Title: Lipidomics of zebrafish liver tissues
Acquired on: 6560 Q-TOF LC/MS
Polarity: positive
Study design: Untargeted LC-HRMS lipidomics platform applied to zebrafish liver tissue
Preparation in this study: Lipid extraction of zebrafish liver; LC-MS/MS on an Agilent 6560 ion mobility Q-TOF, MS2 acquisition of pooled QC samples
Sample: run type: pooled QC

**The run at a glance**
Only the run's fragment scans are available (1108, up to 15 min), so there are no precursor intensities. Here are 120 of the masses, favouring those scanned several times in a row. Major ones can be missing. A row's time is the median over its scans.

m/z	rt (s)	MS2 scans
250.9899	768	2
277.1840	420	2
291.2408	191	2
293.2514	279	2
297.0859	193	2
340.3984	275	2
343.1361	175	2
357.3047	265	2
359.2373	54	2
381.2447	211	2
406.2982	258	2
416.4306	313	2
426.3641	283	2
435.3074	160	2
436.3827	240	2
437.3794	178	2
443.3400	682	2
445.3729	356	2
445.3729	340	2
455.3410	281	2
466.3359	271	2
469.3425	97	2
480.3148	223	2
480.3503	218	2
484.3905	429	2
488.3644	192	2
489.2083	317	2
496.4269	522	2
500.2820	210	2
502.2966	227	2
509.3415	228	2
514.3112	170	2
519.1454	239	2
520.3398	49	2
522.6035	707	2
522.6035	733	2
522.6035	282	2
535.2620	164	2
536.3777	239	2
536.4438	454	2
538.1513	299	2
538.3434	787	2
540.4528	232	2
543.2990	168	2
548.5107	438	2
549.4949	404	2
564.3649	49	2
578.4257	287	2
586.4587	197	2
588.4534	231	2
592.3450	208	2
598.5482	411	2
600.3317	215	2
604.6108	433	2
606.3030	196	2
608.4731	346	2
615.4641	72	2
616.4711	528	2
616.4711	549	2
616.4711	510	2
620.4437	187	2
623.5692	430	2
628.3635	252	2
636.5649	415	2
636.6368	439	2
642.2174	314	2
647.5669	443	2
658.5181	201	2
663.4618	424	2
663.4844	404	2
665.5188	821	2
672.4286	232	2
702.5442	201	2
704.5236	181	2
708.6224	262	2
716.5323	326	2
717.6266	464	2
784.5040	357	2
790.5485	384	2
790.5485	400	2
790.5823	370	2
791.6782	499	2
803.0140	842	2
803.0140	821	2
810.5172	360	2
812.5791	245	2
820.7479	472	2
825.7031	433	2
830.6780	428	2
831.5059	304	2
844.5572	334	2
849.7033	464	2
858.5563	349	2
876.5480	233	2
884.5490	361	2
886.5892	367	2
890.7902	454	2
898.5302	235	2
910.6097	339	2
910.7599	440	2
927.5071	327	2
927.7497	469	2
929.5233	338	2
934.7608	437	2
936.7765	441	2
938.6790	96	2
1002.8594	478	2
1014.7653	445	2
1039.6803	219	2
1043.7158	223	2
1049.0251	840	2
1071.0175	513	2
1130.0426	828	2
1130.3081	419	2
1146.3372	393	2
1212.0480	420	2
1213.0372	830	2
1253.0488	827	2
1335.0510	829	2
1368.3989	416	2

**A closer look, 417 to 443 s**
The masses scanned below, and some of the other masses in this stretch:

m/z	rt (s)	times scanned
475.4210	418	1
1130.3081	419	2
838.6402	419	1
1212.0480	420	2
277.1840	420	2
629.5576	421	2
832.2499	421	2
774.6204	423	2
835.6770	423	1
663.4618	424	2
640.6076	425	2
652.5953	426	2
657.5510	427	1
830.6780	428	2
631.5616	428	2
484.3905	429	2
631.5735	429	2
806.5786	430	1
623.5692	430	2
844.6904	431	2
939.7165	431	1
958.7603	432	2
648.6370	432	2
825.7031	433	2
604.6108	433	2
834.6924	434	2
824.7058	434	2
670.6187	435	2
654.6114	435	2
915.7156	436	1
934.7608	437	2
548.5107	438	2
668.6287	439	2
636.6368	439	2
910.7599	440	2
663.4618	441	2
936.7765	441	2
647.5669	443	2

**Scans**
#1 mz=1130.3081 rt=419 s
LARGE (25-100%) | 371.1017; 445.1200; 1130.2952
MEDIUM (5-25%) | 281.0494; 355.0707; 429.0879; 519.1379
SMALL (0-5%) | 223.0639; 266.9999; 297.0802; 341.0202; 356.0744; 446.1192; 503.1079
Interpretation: Reads as siloxane background ion. (p = 0.95)

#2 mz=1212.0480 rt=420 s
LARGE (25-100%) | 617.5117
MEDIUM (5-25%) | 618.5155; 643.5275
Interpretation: Ion formula probably C74H140NaO10+. This scan alone may not settle the call. Some main peaks are unassigned, so the spectrum may be mixed.

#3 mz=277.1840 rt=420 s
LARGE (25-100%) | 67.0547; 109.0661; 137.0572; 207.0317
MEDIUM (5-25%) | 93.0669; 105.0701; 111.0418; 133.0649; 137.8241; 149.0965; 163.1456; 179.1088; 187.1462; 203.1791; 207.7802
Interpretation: Ion formula probably C17H25O3+. This scan alone may not settle the call. Some main peaks are unassigned, so the spectrum may be mixed.

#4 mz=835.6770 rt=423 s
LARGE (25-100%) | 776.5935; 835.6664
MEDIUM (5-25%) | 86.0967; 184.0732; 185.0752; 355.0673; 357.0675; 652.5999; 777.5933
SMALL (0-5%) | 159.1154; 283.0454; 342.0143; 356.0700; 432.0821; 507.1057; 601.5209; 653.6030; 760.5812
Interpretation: [M+Na]+ of SM 42:2;O2, C47H93N2O6P. (p = 0.90).
Fragment ions: 86.0967 C5H12N+; 776.5935 C44H84NNaO6P+ loss of C3H9N; 835.6664 precursor

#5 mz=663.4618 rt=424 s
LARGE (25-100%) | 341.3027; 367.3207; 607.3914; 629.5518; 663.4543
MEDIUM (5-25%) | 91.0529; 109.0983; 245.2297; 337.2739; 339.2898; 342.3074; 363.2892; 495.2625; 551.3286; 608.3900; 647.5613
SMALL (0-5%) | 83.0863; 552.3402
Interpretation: Ion formula probably C42H64O4P+. This scan alone may not settle the call.

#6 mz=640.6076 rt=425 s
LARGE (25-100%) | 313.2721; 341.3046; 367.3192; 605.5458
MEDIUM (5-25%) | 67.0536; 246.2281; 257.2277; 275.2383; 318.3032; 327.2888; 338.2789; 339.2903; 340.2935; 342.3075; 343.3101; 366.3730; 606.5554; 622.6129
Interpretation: Small ions: 67.0536 C5H7+.

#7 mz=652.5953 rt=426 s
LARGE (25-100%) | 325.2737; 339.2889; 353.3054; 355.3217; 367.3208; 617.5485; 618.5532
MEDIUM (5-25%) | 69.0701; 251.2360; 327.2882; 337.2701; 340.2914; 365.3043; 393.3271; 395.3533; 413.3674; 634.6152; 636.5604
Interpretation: diacylglycerol; DG 37:2; C40H74O5; [M+NH4]+.
Fragment ions: 69.0701 C5H9+; 251.2360 C17H31O+; 325.2737 C20H37O3+; 327.2882 C20H39O3+; 339.2889 C21H39O3+; 353.3054 C22H41O3+; 355.3217 C22H43O3+; 365.3043 C23H41O3+; 367.3208 C23H43O3+; 395.3533 C25H47O3+; 617.5485 C40H73O4+ loss of H2O + NH3

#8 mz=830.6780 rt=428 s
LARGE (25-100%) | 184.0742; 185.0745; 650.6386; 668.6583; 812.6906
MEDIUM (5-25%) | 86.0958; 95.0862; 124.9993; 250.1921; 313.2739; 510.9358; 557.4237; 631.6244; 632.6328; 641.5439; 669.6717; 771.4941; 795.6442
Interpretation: Small ions: 95.0862 C7H11+, 86.0958 C5H12N+.

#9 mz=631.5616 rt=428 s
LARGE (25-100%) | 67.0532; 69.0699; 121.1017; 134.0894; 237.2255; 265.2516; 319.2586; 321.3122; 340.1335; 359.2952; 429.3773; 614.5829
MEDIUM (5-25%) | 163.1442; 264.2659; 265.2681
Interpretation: Small ions: 121.1017 C9H13+, 69.0699 C5H9+.

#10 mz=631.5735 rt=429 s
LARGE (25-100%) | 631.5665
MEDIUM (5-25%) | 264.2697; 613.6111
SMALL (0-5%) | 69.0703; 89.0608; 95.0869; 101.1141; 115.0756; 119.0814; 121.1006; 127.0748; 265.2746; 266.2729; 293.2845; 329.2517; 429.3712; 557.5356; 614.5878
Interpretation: Small ions: 121.1006 C9H13+, 115.0756 C6H11O2+, 69.0703 C5H9+.

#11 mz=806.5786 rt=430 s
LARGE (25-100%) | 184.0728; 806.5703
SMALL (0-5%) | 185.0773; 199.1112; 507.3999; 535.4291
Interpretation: Lipid: PC 38:6 (C46H80NO8P, [M+H]+).
Fragment ions: 184.0728 C5H15NO4P+; 199.1112 C14H15O+; 806.5703 precursor

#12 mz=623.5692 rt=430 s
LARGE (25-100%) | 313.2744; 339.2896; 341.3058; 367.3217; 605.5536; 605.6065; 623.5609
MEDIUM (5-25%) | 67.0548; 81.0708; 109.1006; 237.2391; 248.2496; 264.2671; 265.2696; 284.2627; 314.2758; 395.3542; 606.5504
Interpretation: Ion formula probably C39H75O5+. (p = 0.63).
Fragment ions: 67.0548 C5H7+; 81.0708 C6H9+; 109.1006 C8H13+; 313.2744 C19H37O3+; 339.2896 C21H39O3+; 341.3058 C21H41O3+; 367.3217 C23H43O3+; 395.3542 C25H47O3+; 605.5536 C39H73O4+ loss of H2O; 623.5609 precursor

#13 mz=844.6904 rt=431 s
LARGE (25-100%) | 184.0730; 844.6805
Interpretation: [M+H]+ of PC 40:1, C48H94NO8P (rule-based lipid annotation). Only the total of carbons and double bonds is known.
Fragment ions: 184.0730 C5H15NO4P+; 844.6805 precursor

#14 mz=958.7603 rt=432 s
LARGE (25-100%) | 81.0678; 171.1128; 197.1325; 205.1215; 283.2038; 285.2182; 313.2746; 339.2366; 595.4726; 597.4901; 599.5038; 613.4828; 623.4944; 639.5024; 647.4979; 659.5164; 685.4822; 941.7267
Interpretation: Losses from the precursor: NH3 to 941.7267.

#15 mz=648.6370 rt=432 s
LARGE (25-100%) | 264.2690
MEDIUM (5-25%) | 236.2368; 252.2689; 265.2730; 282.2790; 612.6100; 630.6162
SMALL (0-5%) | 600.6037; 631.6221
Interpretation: ceramide; Cer 18:1;O2/24:1; C42H81NO3; [M+H]+.
Fragment ions: 236.2368 C16H30N+; 252.2689 C17H34N+; 264.2690 C18H34N+; 282.2790 C18H36NO+; 612.6100 C42H78NO+ loss of 2 H2O; 630.6162 C42H80NO2+ loss of H2O

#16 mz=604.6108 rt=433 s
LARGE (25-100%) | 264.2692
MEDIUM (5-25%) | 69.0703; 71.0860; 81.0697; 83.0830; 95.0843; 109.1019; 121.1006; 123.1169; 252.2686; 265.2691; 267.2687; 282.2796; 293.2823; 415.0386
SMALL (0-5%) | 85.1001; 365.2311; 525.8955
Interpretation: Level 3: Cer 18:1;O2/22:0 | C40H79NO3 | [M+H-H2O]+. Double-bond positions are not determined.
Fragment ions: 69.0703 C5H9+; 71.0860 C5H11+; 81.0697 C6H9+; 85.1001 C6H13+; 109.1019 C8H13+; 121.1006 C9H13+; 123.1169 C9H15+; 252.2686 C17H34N+; 264.2692 C18H34N+; 267.2687 C18H35O+; 282.2796 C18H36NO+; 293.2823 C20H37O+

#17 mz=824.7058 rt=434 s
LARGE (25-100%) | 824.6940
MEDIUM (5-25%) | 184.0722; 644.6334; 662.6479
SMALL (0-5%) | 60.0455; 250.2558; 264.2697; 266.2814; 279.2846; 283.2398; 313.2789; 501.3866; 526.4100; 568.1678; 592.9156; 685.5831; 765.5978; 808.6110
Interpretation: Losses from the precursor: C6H10O5 to 662.6479, C6H12O6 to 644.6334.

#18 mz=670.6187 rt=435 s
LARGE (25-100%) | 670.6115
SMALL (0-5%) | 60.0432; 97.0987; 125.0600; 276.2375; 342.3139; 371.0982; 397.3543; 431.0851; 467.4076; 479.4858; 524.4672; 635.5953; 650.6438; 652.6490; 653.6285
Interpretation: Comes out with scan 15, and together they fit one molecule, C42H81NO3, as [M+H]+ there and [M+Na]+ here. So this ion is probably C42H81NNaO3+.

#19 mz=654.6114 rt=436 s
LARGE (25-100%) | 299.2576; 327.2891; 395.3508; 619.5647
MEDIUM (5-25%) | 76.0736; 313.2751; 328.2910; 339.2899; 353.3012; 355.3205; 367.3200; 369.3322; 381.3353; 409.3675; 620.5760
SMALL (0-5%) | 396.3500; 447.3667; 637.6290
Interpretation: DG 37:1, C40H76O5, [M+NH4]+; diacylglycerol by its class-specific fragments.
Fragment ions: 299.2576 C18H35O3+; 313.2751 C19H37O3+; 327.2891 C20H39O3+; 339.2899 C21H39O3+; 355.3205 C22H43O3+; 367.3200 C23H43O3+; 381.3353 C24H45O3+; 395.3508 C25H47O3+; 409.3675 C26H49O3+; 619.5647 C40H75O4+ loss of H2O + NH3

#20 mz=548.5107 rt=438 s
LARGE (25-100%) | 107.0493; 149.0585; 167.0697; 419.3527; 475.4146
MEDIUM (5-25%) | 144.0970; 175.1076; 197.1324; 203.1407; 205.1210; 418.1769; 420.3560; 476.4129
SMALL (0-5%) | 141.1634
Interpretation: [M+NH4]+ of C35H62O3; probably Irganox 1076, CCCCCCCCCCCCCCCCCCOC(=O)CCc1cc(C(C)(C)C)c(O)c(C(C)(C)C)c1 or a near isomer. (p = 0.71).
Fragment ions: 107.0493 C7H7O+; 141.1634 C10H21+; 149.0585 C9H9O2+; 167.0697 C9H11O3+; 197.1324 C15H17+; 205.1210 C13H17O2+; 419.3527 C27H47O3+; 475.4146 C31H55O3+ loss of C4H11N

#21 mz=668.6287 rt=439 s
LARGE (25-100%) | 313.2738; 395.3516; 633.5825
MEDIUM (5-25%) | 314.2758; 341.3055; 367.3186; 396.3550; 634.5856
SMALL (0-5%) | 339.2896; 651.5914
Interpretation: Ion formula probably C41H82NO5+.
Fragment ions: 313.2738 C19H37O3+; 339.2896 C21H39O3+; 341.3055 C21H41O3+; 367.3186 C23H43O3+; 395.3516 C25H47O3+; 633.5825 C41H77O4+ loss of H2O + NH3

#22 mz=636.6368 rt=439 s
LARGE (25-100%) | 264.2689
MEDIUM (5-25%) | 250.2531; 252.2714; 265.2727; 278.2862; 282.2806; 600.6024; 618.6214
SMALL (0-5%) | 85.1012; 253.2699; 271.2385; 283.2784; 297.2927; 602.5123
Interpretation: [M+H]+ of Cer 18:1;O2/23:0, C41H81NO3 (rule-based lipid annotation).
Fragment ions: 250.2531 C17H32N+; 264.2689 C18H34N+; 282.2806 C18H36NO+; 618.6214 C41H80NO2+ loss of H2O

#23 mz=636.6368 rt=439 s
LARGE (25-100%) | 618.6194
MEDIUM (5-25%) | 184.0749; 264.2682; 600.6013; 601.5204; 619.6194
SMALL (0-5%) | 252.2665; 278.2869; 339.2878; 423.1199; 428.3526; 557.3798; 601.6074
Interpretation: Candidate ion formulas, none certain: C41H82NO3+ 0.54. Top candidate: [M+H]+ of C41H81NO3. If C41H82NO3+: fragment formulas: 618.6194 C41H80NO2+, 339.2878 C21H39O3+, 264.2682 C18H34N+. Losses from the precursor: H2O to 618.6194.

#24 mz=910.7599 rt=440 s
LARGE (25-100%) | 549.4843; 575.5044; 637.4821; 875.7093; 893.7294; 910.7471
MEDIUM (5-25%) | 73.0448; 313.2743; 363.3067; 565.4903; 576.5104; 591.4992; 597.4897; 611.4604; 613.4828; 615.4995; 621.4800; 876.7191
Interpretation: Losses from the precursor: NH3 to 893.7294.

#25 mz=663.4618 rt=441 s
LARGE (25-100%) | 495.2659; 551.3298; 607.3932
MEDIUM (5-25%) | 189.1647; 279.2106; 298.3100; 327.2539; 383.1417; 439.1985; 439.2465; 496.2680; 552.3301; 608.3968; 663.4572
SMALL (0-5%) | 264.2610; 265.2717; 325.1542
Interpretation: Likely Tris(2,4-di-tert-butylphenyl)phosphate, CC(C)(C)c1ccc(OP(=O)(Oc2ccc(C(C)(C)C)cc2C(C)(C)C)Oc2ccc(C(C)(C)C)cc2C(C)(C)C)c(C(C)(C)C)c1 (C42H63O4P, [M+H]+). (p = 0.81). Class: Organic phosphoric acids and derivatives.
Fragment ions: 189.1647 C14H21+ (piece *c1ccc(C(C)(C)C)cc1C(C)(C)C); 279.2106 C21H27+; 383.1417 C22H24O4P+; 495.2659 C30H40O4P+; 551.3298 C34H48O4P+; 607.3932 C38H56O4P+ loss of C4H8; 663.4572 precursor
Candidates for C42H63O4P [M+H]+, with the chance of each: Tris(2,4-di-tert-butylphenyl)phosphate, CC(C)(C)c1ccc(OP(=O)(Oc2ccc(C(C)(C)C)cc2C(C)(C)C)Oc2ccc(C(C)(C)C)cc2C(C)(C)C)c(C(C)(C)C)c1 (0.81); something else (0.19)

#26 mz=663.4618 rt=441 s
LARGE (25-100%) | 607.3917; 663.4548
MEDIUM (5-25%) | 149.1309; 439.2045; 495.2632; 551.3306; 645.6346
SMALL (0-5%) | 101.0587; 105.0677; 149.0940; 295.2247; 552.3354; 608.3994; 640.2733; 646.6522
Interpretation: [M+H]+ of C42H63O4P; probably Tris(2,4-di-tert-butylphenyl)phosphate, CC(C)(C)c1ccc(OP(=O)(Oc2ccc(C(C)(C)C)cc2C(C)(C)C)Oc2ccc(C(C)(C)C)cc2C(C)(C)C)c(C(C)(C)C)c1 or a near isomer. (p = 0.74).
Fragment ions: 439.2045 C26H32O4P+; 495.2632 C30H40O4P+; 551.3306 C34H48O4P+; 607.3917 C38H56O4P+ loss of C4H8; 663.4548 precursor
Candidates for C42H63O4P [M+H]+, with the chance of each: Tris(2,4-di-tert-butylphenyl)phosphate, CC(C)(C)c1ccc(OP(=O)(Oc2ccc(C(C)(C)C)cc2C(C)(C)C)Oc2ccc(C(C)(C)C)cc2C(C)(C)C)c(C(C)(C)C)c1 (0.37); something else (0.63)

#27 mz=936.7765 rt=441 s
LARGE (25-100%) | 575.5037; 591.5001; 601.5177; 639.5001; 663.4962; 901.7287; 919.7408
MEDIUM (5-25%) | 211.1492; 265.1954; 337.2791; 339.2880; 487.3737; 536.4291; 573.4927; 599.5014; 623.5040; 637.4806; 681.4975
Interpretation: Ion formula probably C59H102NO7+. (p = 0.71).
Fragment ions: 211.1492 C16H19+; 265.1954 C20H25+; 339.2880 C21H39O3+; 536.4291 C32H58NO5+; 575.5037 C37H67O4+; 599.5014 C39H67O4+; 601.5177 C39H69O4+; 623.5040 C41H67O4+; 637.4806 C41H65O5+; 639.5001 C41H67O5+; 663.4962 C43H67O5+; 681.4975 C42H67NO6+•; 901.7287 C59H97O6+ loss of H2O + NH3; 919.7408 C59H99O7+ loss of NH3

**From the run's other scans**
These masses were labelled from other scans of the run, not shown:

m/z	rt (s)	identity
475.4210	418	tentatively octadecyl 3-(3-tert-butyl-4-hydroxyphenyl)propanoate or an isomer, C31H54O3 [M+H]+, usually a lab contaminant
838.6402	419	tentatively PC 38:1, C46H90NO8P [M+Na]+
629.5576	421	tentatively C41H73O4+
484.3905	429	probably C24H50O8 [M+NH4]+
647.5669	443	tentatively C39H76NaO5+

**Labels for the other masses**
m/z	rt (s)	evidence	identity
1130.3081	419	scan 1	probably a siloxane background ion
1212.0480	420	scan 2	tentatively C74H140NaO10+ (the spectrum may be mixed)
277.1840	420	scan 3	tentatively C17H25O3+ (the spectrum may be mixed)
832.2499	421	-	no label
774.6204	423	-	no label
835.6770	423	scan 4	SM 42:2;O2, C47H93N2O6P [M+Na]+
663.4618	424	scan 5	tentatively C42H64O4P+
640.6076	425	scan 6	no label
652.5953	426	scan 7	DG 37:2, C40H74O5 [M+NH4]+
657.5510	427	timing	probably [M+Na]+ of the molecule that gives 652.5953 (DG 37:2)
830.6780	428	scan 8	no label
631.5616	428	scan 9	no label
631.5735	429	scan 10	no label
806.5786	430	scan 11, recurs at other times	PC 38:6, C46H80NO8P [M+H]+ (perhaps background, or a peak's tail)
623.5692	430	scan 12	tentatively C39H75O5+
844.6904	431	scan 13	PC 40:1, C48H94NO8P [M+H]+
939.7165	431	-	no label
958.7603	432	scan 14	no label
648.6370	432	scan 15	Cer 18:1;O2/24:1, C42H81NO3 [M+H]+
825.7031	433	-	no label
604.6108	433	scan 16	Cer 18:1;O2/22:0, C40H79NO3 [M+H-H2O]+
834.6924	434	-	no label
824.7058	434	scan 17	no label
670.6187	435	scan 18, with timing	probably [M+Na]+ of the molecule that gives 648.6370 (Cer 18:1;O2/24:1)
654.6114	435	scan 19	DG 37:1, C40H76O5 [M+NH4]+
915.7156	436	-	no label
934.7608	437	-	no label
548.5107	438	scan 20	likely Irganox 1076 or an isomer, C35H62O3 [M+NH4]+, usually a lab contaminant
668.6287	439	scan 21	tentatively C41H82NO5+
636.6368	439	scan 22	Cer 18:1;O2/23:0, C41H81NO3 [M+H]+
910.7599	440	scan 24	no label
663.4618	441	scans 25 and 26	likely Tris(2,4-di-tert-butylphenyl)phosphate, C42H63O4P [M+H]+, usually a lab contaminant
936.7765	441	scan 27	tentatively C59H102NO7+

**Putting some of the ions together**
- At 426 s, 2 masses probably come from one molecule, DG 37:2 (C40H74O5): 652.5953 [M+NH4]+ and 657.5510 [M+Na]+.
- At 432 s, 2 masses probably come from one molecule, Cer 18:1;O2/24:1 (C42H81NO3): 648.6370 [M+H]+ and 670.6187 [M+Na]+.